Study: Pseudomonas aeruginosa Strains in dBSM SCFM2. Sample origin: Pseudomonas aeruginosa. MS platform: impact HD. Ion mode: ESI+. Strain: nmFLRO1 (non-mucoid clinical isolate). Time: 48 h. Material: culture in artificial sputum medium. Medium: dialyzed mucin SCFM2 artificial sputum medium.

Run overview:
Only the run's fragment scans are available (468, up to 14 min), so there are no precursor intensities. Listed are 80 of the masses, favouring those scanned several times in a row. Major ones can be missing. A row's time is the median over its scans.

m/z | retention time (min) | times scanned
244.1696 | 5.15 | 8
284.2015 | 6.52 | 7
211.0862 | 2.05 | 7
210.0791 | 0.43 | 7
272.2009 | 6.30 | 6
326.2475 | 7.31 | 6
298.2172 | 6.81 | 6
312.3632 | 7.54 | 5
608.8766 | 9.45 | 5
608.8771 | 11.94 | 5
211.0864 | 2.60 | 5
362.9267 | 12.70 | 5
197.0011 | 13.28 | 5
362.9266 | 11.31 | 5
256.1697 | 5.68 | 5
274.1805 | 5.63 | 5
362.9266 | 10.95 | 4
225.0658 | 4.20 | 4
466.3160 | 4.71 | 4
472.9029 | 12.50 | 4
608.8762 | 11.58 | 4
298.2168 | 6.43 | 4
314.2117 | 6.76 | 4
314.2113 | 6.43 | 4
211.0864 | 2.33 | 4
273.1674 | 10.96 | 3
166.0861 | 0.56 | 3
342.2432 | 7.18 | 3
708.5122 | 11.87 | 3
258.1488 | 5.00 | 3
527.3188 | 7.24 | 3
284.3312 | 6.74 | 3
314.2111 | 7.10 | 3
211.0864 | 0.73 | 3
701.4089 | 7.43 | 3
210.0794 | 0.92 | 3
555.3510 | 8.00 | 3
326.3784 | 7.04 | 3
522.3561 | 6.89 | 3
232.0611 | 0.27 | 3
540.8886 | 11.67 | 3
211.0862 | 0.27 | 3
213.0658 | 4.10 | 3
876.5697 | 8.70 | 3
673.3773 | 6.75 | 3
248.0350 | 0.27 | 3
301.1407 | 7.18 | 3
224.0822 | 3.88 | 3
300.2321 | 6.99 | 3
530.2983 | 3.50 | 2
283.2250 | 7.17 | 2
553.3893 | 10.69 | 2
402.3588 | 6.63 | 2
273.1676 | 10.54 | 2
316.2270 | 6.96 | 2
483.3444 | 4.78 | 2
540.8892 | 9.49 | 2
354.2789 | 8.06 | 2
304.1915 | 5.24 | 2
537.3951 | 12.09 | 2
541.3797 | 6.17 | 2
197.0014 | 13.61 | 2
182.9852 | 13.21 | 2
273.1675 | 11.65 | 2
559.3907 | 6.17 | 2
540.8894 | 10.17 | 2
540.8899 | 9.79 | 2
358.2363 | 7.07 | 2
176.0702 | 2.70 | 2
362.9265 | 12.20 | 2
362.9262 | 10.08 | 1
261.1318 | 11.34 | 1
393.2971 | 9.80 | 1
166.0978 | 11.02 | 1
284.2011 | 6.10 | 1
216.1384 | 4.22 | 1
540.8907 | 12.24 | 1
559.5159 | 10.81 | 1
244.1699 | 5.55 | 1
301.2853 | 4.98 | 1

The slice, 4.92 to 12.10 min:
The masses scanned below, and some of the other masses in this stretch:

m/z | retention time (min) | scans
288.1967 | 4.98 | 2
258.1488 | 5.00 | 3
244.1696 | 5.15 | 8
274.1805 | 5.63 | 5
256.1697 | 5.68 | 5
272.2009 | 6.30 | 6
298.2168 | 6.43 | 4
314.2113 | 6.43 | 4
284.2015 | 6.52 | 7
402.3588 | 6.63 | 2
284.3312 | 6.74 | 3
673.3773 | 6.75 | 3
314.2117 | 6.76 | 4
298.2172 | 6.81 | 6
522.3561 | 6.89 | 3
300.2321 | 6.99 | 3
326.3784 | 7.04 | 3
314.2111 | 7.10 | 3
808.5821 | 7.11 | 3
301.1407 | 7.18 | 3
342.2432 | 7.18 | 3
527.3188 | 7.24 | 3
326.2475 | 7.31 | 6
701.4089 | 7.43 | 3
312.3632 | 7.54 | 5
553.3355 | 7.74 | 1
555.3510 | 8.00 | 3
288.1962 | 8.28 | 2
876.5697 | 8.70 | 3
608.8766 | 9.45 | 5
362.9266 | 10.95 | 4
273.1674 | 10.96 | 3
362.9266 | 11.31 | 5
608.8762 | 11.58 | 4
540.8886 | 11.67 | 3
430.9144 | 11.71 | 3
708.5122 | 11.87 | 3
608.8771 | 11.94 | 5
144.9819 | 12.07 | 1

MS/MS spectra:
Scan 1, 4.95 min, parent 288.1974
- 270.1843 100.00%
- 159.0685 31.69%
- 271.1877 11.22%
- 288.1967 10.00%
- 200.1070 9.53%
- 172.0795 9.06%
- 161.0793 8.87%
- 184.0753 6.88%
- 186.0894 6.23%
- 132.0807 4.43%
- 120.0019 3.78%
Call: Tentative composition C18H26NO2+. A better scan would help confirm this. Estimated probability 0.60.
Peak assignments: 288.1967 precursor | 270.1843 C18H24NO+ (loss of H2O) | 200.1070 C13H14NO+ (loss of C5H12O) | 132.0807 C9H10N+ (loss of C9H16O2)

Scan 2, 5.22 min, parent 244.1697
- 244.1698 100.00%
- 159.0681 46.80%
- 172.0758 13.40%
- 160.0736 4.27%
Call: Likely formula C16H21NO ([M+H]+, ion C16H22NO+). A better scan would help confirm this. Estimated probability 0.90.
Ranked candidates for C16H21NO [M+H]+: HHQ, CCCCCCCc1cc(=O)c2ccccc2[nH]1, p=44% | 2-(5-methylhexyl)-1H-quinolin-4-one, CC(C)CCCCc1cc(=O)c2ccccc2[nH]1, p=3% | other, p=53%
Peak assignments: 244.1698 precursor | 172.0758 C11H10NO+ (loss of C5H12) | 159.0681 C10H9NO+•

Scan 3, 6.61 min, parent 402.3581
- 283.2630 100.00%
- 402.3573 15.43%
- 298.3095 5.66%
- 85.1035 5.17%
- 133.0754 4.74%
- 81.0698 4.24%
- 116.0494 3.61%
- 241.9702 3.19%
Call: Tentative composition C23H48NO4+. Estimated probability 0.82.
Peak assignments: 402.3573 precursor | 298.3095 C19H40NO+ (loss of C4H8O3) | 283.2630 C18H35O2+ (loss of C5H13NO2) | 81.0698 C6H9+

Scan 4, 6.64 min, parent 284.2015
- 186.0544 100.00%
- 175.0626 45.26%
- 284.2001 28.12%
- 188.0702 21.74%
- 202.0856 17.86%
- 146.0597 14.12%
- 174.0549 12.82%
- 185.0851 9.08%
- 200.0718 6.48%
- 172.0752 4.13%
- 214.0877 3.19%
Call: Likely calcium adduct ion: CaC13H30N3O+. Estimated probability 0.91.

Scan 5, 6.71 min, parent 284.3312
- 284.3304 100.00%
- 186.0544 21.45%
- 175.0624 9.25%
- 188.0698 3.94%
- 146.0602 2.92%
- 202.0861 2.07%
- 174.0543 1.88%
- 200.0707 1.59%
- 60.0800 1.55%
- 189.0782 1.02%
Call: Tentative composition C19H42N+.

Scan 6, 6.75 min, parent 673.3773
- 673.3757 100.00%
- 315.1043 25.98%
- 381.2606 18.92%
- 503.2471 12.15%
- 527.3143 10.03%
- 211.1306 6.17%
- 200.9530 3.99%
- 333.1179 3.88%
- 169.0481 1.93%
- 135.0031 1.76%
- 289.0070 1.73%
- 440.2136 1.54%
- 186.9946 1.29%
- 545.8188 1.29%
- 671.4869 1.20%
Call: Tentatively Rha-Rha-C10-C10, CCCCCCCC(CC(=O)O)OC(=O)CC(CCCCCCC)OC1OC(C)C(O)C(O)C1OC1OC(C)C(O)C(O)C1O or a related isomer (C32H58O13, [M+Na]+). Estimated probability 0.64. Class: Fatty Acyls.
Peak assignments: 673.3757 precursor | 527.3143 C26H48NaO9+ (loss of C6H10O4) | 503.2471 C24H39O11+ | 333.1179 C14H21O9+ | 315.1043 C12H20NaO8+ | 211.1306 C10H20NaO3+ | 169.0481 C8H9O4+

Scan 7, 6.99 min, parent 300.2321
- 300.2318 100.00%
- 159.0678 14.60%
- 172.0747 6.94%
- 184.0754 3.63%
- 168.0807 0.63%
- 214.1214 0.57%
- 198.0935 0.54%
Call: Tentatively 2-Undecyl-4(1H)-quinolinone, CCCCCCCCCCCc1cc(=O)c2ccccc2[nH]1 or a related isomer (C20H29NO, [M+H]+). Estimated probability 0.54. Class: Quinolines and derivatives.
Peak assignments: 300.2318 precursor | 172.0747 C11H10NO+ (loss of C9H20) | 159.0678 C10H9NO+•

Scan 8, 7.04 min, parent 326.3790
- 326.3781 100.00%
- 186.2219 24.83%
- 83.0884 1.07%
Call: Tentatively Didecyl-dimethylammonium, CCCCCCCCCC[N+](C)(C)CCCCCCCCCC or a related isomer (C22H48N, [M]+).

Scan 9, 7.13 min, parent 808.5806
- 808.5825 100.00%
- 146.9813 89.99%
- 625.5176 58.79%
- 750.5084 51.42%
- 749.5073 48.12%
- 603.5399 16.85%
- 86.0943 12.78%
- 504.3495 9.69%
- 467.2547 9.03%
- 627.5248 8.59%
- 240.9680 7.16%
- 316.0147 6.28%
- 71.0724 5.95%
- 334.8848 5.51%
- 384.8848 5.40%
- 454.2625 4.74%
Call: Ion formula C44H84NNaO8P+; adduct and structure open. Estimated probability 0.95. Class: Glycerophospholipids.
Peak assignments: 808.5825 precursor | 749.5073 C41H75NaO8P+ (loss of C3H9N) | 625.5176 C41H69O4+ | 146.9813 C2H5NaO4P+

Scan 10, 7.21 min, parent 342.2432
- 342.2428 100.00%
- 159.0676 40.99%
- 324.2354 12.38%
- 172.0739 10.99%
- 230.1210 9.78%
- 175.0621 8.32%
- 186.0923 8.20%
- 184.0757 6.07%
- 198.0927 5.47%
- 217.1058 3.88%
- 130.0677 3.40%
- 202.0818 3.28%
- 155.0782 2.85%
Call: Ion formula C22H32NO2+; adduct and structure open. A better scan would help confirm this. Estimated probability 0.94.
Peak assignments: 342.2428 precursor | 184.0757 C12H10NO+ (loss of C10H22O) | 175.0621 C10H9NO2+• | 159.0676 C10H9NO+•

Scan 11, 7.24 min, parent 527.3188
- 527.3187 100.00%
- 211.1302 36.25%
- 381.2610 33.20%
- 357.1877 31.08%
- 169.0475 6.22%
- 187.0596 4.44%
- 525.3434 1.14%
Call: Likely Rha-C10-C10, CCCCCCCC(CC(=O)O)OC(=O)CC(CCCCCCC)OC1OC(C)C(O)C(O)C1O or a close isomer (C26H48O9, [M+Na]+). Estimated probability 0.80. Class: Fatty Acyls.
Peak assignments: 527.3187 precursor | 211.1302 C10H20NaO3+ | 187.0596 C8H11O5+

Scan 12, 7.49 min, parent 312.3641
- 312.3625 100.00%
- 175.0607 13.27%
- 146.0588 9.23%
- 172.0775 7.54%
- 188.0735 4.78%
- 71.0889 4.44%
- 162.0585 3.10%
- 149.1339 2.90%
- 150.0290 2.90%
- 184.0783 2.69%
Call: Tentative composition C21H46N+. A better scan would help confirm this.

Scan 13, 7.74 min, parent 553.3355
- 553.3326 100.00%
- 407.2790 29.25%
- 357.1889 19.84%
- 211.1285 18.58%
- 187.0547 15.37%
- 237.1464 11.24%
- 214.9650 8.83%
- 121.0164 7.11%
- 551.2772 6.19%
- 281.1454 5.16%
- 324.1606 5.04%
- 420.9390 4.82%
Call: Tentative composition C28H50NaO9+. A better scan would help confirm this.

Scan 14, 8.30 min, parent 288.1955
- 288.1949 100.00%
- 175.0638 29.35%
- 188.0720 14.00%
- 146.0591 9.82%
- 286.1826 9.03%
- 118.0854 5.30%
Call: Ion formula C18H26NO2+; adduct and structure open.

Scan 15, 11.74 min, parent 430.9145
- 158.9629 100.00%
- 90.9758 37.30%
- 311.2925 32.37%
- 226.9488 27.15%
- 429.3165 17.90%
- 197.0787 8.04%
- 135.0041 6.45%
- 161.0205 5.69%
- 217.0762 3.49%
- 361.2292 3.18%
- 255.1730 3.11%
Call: Reads as salt cluster ion. Estimated probability 0.84.

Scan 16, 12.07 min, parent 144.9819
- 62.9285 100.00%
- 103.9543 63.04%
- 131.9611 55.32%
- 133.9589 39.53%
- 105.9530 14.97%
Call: Reads as inorganic or metal-containing ion. Estimated probability 0.80.

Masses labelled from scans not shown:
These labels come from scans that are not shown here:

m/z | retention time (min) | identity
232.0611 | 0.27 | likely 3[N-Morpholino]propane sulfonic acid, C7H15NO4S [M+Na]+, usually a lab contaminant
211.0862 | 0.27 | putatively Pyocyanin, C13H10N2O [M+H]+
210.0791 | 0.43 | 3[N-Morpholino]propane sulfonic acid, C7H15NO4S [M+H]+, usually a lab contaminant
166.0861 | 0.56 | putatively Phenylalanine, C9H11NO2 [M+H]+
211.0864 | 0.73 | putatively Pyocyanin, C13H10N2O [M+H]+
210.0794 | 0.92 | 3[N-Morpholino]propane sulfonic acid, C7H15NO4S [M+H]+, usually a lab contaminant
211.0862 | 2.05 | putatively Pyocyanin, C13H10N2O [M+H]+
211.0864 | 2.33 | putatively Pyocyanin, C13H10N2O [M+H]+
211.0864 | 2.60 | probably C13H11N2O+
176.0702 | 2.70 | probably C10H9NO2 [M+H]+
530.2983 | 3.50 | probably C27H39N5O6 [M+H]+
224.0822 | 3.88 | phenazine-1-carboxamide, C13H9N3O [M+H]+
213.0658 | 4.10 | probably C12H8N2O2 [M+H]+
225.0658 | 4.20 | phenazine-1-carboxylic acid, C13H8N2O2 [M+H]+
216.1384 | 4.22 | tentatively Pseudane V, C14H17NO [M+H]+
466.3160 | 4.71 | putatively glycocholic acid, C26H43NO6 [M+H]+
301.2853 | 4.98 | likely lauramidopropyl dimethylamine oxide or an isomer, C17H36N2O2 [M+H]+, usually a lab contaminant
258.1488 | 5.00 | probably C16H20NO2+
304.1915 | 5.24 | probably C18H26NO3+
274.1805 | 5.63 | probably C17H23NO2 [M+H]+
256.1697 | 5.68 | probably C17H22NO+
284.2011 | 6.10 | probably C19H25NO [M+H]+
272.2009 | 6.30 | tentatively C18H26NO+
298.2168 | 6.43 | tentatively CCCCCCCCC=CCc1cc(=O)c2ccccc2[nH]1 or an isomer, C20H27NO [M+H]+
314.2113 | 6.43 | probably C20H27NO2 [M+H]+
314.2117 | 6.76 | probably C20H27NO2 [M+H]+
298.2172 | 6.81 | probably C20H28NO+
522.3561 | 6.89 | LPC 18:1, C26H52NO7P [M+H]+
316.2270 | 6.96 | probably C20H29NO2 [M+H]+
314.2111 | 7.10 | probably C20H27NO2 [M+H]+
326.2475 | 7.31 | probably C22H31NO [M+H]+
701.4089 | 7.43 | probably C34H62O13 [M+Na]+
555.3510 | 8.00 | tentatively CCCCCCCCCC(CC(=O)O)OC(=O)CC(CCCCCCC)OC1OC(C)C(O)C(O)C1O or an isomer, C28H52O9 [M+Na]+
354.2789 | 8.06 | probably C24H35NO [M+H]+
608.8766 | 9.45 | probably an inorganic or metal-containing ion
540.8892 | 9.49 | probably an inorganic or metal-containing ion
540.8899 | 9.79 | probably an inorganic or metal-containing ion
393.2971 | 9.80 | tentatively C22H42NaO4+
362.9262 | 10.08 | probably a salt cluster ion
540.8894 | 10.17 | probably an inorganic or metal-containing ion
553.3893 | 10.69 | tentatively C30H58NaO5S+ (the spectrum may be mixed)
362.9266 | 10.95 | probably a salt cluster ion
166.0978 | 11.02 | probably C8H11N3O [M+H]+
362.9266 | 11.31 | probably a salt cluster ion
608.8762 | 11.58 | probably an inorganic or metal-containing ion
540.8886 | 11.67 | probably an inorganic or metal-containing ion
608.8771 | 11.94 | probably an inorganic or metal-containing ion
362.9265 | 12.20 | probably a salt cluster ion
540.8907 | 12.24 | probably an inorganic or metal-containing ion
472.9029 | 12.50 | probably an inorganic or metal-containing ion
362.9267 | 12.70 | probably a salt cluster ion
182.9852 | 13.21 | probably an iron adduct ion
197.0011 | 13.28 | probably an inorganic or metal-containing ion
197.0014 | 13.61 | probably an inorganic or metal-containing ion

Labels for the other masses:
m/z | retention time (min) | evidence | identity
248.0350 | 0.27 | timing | probably [M+K]+ of the molecule that gives 232.0611 (likely 3[N-Morpholino]propane sulfonic acid), usually a lab contaminant
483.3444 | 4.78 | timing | probably [M+NH4]+ of the molecule that gives 466.3160 (putatively glycocholic acid)
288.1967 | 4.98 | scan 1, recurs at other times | tentatively C18H26NO2+ (perhaps background, or a peak's tail)
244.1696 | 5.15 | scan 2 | probably C16H21NO [M+H]+
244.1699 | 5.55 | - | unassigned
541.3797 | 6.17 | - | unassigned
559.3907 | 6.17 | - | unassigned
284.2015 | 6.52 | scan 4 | probably a calcium adduct ion
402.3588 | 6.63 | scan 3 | tentatively C23H48NO4+
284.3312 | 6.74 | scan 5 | tentatively C19H42N+
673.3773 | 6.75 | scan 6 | tentatively Rha-Rha-C10-C10 or an isomer, C32H58O13 [M+Na]+
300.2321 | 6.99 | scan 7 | tentatively 2-Undecyl-4(1H)-quinolinone or an isomer, C20H29NO [M+H]+
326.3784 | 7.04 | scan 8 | tentatively Didecyl-dimethylammonium or an isomer, C22H48N [M]+, usually a lab contaminant
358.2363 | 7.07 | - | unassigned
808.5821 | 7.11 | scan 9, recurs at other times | C44H84NNaO8P+ (perhaps background, or a peak's tail)
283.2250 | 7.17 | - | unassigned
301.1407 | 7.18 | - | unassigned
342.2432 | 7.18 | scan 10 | probably C22H32NO2+
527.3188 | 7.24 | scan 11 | likely Rha-C10-C10 or an isomer, C26H48O9 [M+Na]+
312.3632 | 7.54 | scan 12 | tentatively C21H46N+
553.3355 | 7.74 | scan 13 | tentatively C28H50NaO9+
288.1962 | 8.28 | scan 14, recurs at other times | probably C18H26NO2+ (perhaps background, or a peak's tail)
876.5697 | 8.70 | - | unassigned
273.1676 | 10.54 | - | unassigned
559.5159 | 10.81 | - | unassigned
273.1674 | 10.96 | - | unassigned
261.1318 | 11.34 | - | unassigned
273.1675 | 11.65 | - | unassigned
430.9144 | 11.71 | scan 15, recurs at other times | probably a salt cluster ion (perhaps background, or a peak's tail)
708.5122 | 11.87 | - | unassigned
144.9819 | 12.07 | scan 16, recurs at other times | probably an inorganic or metal-containing ion (perhaps background, or a peak's tail)
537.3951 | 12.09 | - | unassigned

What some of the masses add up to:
- At 0.27 min, 2 masses probably come from one molecule, likely 3[N-Morpholino]propane sulfonic acid (C7H15NO4S), usually a lab contaminant: 232.0611 [M+Na]+ and 248.0350 [M+K]+.
- At 4.71 min, 2 masses probably come from one molecule, putatively glycocholic acid (C26H43NO6): 466.3160 [M+H]+ and 483.3444 [M+NH4]+.